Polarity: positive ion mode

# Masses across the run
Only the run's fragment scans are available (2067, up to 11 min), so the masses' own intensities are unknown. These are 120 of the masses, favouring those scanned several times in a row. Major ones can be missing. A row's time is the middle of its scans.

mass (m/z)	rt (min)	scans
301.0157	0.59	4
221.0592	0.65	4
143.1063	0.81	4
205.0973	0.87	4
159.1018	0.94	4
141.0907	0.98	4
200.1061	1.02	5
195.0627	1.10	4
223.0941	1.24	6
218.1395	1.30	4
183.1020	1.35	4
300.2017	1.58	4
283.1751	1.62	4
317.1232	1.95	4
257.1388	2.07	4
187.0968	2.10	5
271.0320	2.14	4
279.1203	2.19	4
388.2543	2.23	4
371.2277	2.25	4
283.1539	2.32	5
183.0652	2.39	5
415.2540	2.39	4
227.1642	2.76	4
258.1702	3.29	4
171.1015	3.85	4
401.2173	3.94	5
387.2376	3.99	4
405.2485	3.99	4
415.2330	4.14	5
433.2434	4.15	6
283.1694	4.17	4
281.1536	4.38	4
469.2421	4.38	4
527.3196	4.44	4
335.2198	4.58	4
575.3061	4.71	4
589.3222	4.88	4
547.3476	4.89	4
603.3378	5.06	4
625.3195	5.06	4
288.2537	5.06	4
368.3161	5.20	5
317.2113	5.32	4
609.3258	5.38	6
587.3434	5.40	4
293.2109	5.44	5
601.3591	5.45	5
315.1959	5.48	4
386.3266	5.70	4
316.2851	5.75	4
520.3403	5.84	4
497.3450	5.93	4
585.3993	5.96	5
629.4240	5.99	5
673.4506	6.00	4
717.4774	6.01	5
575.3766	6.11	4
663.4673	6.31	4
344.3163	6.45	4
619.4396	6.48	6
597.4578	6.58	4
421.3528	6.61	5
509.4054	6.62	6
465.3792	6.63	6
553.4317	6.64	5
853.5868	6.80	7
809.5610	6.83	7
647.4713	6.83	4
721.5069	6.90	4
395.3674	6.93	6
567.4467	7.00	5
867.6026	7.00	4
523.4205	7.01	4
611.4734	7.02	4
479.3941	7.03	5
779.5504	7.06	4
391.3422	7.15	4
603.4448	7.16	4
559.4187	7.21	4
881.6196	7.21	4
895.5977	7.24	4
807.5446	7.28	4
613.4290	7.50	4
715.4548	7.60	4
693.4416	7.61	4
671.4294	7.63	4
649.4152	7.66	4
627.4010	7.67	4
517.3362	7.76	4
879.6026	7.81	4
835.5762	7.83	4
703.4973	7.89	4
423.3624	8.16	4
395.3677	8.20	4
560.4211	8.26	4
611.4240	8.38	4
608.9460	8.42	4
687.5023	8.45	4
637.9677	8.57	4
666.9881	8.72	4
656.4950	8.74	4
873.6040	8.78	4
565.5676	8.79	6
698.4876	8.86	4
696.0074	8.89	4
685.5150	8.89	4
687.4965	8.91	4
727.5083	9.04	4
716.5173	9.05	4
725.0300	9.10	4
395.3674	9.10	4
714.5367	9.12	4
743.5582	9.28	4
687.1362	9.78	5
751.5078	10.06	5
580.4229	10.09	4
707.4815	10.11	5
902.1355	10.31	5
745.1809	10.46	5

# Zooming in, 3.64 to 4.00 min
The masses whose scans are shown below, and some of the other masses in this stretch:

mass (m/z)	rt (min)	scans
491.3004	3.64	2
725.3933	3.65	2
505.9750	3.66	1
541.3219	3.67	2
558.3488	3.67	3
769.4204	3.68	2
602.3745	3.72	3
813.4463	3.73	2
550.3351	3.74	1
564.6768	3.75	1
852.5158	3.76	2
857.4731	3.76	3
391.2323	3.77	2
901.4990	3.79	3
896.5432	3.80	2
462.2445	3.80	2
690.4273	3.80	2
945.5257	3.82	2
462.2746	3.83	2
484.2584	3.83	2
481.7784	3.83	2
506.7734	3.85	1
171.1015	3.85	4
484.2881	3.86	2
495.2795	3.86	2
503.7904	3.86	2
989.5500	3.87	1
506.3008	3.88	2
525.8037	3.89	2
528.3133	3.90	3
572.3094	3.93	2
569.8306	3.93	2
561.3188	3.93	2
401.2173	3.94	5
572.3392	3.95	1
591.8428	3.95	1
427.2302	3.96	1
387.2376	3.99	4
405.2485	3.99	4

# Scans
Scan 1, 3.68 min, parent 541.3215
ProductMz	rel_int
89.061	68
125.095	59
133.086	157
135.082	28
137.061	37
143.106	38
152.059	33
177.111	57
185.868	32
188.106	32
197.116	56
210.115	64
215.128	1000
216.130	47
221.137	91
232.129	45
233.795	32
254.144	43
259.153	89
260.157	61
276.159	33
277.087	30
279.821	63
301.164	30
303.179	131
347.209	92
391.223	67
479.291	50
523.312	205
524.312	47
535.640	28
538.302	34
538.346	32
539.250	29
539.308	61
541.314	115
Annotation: C25H49O12+; most likely C25H48O12 as [M+H]+. No structure assigned.
Peak assignments: m/z 125.095 C8H13O+; m/z 133.086 C6H13O3+; m/z 177.111 C8H17O4+; m/z 197.116 C11H17O3+; m/z 215.128 C11H19O4+; m/z 221.137 C10H21O5+; m/z 259.153 C13H23O5+; m/z 303.179 C15H27O6+; m/z 523.312 C25H47O11+ (loss of H2O)
Ranked candidates for C25H48O12 [M+H]+: O=C(O)CCCCCCCC(=O)OCCOCCOCCOCCOCCOCCOCCOCCO (in silico) 0.19; not listed 0.81

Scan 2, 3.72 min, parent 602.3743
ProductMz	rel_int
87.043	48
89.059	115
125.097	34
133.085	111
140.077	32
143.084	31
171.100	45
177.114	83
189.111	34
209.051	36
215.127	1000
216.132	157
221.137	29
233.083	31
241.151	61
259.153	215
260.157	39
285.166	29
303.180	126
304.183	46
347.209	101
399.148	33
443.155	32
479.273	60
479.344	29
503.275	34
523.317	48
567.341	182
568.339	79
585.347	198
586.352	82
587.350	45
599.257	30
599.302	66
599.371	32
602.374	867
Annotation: C27H56NO13+; most likely C27H52O13 as [M+NH4]+. No structure assigned.
Peak assignments: m/z 87.043 C4H7O2+; m/z 89.059 C4H9O2+; m/z 133.085 C6H13O3+; m/z 215.127 C11H19O4+; m/z 259.153 C13H23O5+; m/z 303.180 C15H27O6+; m/z 585.347 C27H53O13+ (loss of NH3); m/z 602.374 C27H56NO13+ precursor
Ranked candidates for C27H52O13 [M+NH4]+: O=C(O)CCCCCCCC(=O)OCCOCCOCCOCCOCCOCCOCCOCCOCCO (in silico) 0.19; not listed 0.81

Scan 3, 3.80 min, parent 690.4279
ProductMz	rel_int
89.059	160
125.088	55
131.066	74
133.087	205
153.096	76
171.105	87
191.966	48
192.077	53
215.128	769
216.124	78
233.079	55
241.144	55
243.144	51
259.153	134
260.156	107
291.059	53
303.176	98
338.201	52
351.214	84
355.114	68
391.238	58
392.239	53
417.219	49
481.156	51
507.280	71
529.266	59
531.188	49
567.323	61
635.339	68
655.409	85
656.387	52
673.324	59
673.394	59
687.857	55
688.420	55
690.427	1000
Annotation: C31H64NO15+; most likely C31H60O15 as [M+NH4]+. No structure assigned. A better scan would help confirm this.
Peak assignments: m/z 89.059 C4H9O2+; m/z 171.105 C12H13N+•; m/z 215.128 C11H19O4+; m/z 233.079 C13H13O4+; m/z 259.153 C13H23O5+; m/z 260.156 C20H20+•; m/z 351.214 C20H31O5+; m/z 690.427 C31H64NO15+ precursor
Ranked candidates for C31H60O15 [M+NH4]+: O=C(O)CCCCCCCC(=O)OCCOCCOCCOCCOCCOCCOCCOCCOCCOCCOCCO (in silico) 0.16; not listed 0.84

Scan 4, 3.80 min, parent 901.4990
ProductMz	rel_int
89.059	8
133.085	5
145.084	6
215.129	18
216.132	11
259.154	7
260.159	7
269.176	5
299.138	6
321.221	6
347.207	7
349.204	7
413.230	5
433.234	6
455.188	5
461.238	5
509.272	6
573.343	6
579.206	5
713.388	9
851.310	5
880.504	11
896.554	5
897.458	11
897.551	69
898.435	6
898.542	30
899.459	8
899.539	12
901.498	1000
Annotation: Small ions: 133.085 C6H13O3+, 89.059 C4H9O2+.

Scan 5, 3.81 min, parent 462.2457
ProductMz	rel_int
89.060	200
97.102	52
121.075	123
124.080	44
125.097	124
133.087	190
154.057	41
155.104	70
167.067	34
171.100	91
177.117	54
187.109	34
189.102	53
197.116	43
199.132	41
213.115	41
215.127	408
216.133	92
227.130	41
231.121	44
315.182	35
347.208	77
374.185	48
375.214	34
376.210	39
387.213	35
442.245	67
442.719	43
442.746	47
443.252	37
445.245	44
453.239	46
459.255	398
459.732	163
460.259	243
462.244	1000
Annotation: Small ions: 121.075 C7H9N2+, 97.102 C7H13+, 89.060 C4H9O2+.

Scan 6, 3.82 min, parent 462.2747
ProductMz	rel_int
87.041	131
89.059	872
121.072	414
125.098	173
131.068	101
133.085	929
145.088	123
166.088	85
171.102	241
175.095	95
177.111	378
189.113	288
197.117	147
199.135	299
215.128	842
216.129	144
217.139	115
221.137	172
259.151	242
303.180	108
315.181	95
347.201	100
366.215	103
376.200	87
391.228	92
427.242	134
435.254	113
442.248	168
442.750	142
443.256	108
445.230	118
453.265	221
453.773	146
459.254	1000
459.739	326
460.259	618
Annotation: Small ions: 171.102 C9H15O3+, 89.059 C4H9O2+.

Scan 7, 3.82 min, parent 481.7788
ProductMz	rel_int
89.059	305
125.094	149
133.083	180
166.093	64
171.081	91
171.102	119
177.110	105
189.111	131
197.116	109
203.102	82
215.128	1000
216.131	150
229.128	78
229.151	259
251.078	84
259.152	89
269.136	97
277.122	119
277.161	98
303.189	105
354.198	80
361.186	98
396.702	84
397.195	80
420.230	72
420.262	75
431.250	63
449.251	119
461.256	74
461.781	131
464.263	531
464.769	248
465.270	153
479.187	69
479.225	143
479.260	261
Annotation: Small ions: 171.102 C9H15O3+, 89.059 C4H9O2+.

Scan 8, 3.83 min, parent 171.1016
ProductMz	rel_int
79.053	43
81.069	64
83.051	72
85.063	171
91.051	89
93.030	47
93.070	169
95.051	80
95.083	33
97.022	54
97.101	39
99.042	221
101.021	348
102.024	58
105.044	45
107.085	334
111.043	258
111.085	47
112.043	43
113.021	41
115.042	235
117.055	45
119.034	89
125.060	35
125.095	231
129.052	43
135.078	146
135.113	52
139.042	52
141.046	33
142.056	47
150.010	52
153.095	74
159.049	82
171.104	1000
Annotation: Losses from the precursor: CH2O2 to 125.095, C2H6O to 125.060, CH2O2 + H2O to 107.085, C2H2O3 to 97.101. Small ions: 125.060 C7H9O2+, 117.055 C5H9O3+, 107.085 C8H11+, 97.101 C7H13+, 93.070 C7H9+, 81.069 C6H9+.

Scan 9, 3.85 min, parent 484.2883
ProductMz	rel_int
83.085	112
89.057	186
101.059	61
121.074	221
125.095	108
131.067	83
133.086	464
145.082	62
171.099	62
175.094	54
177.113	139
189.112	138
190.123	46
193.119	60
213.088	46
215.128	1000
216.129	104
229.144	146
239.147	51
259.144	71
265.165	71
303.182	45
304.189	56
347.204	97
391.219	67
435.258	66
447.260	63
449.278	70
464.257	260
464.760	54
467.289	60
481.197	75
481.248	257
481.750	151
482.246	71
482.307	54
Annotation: Best ion formula, uncertain: C25H42NO8+. A better scan would help confirm this.
Peak assignments: m/z 83.085 C6H11+; m/z 101.059 C5H9O2+; m/z 125.095 C8H13O+; m/z 133.086 C6H13O3+; m/z 177.113 C8H17O4+; m/z 189.112 C9H17O4+; m/z 190.123 C12H16NO+; m/z 215.128 C11H19O4+; m/z 304.189 C18H26NO3+; m/z 347.204 C17H31O7+

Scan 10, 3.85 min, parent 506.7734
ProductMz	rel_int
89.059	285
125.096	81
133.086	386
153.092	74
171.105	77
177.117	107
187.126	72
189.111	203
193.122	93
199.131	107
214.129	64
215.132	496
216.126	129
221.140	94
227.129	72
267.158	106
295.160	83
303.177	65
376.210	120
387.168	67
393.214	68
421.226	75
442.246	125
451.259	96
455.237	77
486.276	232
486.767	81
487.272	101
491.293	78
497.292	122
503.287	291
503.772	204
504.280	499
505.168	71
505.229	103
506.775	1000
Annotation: Losses from the precursor: HF to 486.767. Small ions: 133.086 C6H13O3+, 125.096 C8H13O+, 89.059 C4H9O2+.

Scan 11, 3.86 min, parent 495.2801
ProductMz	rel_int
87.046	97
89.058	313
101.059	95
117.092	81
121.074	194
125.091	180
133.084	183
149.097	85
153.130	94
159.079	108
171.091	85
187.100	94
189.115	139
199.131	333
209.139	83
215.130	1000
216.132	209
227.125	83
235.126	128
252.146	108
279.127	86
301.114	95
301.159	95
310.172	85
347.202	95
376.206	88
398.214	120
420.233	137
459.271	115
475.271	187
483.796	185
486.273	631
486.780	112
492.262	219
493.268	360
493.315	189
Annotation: Best ion formula, uncertain: C23H43O11+. A better scan would help confirm this.

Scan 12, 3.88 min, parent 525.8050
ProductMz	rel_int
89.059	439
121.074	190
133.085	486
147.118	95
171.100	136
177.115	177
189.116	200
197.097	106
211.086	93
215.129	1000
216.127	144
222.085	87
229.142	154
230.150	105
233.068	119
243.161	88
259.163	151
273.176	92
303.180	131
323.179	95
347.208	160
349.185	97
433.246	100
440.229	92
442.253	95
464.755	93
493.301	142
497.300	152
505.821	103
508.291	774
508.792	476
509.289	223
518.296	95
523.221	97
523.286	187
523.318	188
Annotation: Small ions: 89.059 C4H9O2+.

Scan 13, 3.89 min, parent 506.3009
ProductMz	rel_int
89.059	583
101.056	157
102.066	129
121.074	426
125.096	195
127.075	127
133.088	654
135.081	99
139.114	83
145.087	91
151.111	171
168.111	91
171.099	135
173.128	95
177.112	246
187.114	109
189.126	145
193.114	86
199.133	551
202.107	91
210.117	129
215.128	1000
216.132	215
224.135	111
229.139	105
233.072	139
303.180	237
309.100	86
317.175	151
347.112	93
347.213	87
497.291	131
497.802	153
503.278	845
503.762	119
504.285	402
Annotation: Small ions: 151.111 C10H15O+, 135.081 C9H11O+, 125.096 C8H13O+.

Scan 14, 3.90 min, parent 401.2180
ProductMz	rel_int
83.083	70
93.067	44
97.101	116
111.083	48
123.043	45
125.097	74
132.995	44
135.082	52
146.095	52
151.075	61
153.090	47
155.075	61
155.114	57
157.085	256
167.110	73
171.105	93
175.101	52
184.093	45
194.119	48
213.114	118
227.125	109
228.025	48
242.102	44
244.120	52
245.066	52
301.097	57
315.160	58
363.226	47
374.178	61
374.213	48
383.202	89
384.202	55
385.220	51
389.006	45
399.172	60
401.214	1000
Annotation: Best ion formula, uncertain: C20H33O8+. A better scan would help confirm this.

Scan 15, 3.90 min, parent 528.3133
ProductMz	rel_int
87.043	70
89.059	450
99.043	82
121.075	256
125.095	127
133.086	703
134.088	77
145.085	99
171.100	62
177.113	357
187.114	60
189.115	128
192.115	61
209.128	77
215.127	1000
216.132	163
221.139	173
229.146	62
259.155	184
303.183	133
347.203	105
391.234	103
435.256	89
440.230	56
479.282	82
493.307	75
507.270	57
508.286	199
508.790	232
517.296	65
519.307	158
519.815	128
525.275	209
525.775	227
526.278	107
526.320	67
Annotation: Small ions: 133.086 C6H13O3+, 121.075 C7H9N2+, 89.059 C4H9O2+.

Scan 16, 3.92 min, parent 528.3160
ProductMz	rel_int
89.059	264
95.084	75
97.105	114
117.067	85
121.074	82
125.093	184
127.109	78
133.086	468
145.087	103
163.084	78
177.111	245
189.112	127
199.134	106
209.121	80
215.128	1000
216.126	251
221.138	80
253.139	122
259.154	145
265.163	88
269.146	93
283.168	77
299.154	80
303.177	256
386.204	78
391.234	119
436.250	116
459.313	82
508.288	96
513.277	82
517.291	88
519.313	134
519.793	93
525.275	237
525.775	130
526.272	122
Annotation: Small ions: 133.086 C6H13O3+, 89.059 C4H9O2+.

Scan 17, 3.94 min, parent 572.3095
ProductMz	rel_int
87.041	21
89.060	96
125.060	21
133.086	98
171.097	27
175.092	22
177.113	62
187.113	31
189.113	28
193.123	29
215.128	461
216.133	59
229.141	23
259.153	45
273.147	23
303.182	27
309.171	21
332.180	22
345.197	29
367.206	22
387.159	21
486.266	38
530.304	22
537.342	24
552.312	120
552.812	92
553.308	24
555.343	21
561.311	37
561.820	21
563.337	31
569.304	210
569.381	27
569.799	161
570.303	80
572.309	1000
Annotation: Small ions: 133.086 C6H13O3+, 89.060 C4H9O2+.

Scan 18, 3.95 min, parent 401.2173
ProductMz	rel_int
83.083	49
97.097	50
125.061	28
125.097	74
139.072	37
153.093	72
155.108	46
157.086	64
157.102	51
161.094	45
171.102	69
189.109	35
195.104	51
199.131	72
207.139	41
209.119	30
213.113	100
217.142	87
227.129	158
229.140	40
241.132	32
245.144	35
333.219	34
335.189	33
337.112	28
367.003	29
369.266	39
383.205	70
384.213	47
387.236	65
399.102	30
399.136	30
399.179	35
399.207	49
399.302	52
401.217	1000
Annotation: Best ion formula, uncertain: C20H33O8+.

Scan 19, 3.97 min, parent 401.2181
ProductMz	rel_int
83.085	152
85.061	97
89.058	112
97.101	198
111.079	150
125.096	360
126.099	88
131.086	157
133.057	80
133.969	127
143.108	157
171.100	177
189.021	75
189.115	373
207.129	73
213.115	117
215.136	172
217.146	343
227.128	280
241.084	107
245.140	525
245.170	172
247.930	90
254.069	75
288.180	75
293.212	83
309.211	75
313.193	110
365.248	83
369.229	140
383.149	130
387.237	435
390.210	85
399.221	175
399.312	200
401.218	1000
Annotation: Best ion formula, uncertain: C20H33O8+. A better scan would help confirm this.

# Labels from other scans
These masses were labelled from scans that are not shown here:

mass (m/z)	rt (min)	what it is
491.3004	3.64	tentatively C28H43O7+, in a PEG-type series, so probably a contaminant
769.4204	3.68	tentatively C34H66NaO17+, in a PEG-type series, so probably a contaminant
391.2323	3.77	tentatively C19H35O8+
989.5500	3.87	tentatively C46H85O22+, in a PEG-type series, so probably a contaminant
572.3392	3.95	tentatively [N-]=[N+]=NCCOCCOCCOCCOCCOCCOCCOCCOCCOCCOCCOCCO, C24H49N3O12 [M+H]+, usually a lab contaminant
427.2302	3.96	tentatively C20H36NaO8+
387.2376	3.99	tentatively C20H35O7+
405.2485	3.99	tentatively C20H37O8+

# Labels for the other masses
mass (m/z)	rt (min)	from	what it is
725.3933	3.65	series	likely a PEG-type polymer or detergent, in a series 44.026 Da apart in neutral mass
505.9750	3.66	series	likely a PEG-type polymer or detergent, in a series 44.026 Da apart in neutral mass
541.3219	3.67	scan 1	probably C25H48O12 [M+H]+, in a PEG-type series, so probably a contaminant
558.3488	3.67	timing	probably [M+NH4]+ of the molecule that gives 541.3219 (C25H48O12), in a PEG-type series, so probably a contaminant
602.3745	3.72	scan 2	probably C27H52O13 [M+NH4]+, in a PEG-type series, so probably a contaminant
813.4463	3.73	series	likely a PEG-type polymer or detergent, in a series 44.026 Da apart in neutral mass
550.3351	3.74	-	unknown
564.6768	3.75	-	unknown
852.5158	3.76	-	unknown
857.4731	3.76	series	likely a PEG-type polymer or detergent, in a series 44.026 Da apart in neutral mass
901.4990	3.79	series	likely a PEG-type polymer or detergent, in a series 44.026 Da apart in neutral mass
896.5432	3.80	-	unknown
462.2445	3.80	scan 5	unknown
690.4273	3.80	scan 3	probably C31H60O15 [M+NH4]+
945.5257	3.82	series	likely a PEG-type polymer or detergent, in a series 44.026 Da apart in neutral mass
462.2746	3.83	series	likely a PEG-type polymer or detergent, in a series 44.026 Da apart in neutral mass
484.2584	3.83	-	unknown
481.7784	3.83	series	likely a PEG-type polymer or detergent, in a series 44.026 Da apart in neutral mass
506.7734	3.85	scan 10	unknown
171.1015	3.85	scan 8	unknown
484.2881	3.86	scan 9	tentatively C25H42NO8+, in a PEG-type series, so probably a contaminant
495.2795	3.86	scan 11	tentatively C23H43O11+
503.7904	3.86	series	likely a PEG-type polymer or detergent, in a series 44.026 Da apart in neutral mass
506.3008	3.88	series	likely a PEG-type polymer or detergent, in a series 44.026 Da apart in neutral mass
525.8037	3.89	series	likely a PEG-type polymer or detergent, in a series 44.026 Da apart in neutral mass
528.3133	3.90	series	likely a PEG-type polymer or detergent, in a series 44.026 Da apart in neutral mass
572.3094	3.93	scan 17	unknown
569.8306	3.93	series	likely a PEG-type polymer or detergent, in a series 44.026 Da apart in neutral mass
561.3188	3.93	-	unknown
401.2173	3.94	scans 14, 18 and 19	tentatively C20H33O8+
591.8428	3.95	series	likely a PEG-type polymer or detergent, in a series 44.026 Da apart in neutral mass

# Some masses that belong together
- At 3.67 min, 2 masses probably come from one molecule, C25H48O12, in a PEG-type series, so probably a contaminant: 541.3219 [M+H]+ and 558.3488 [M+NH4]+.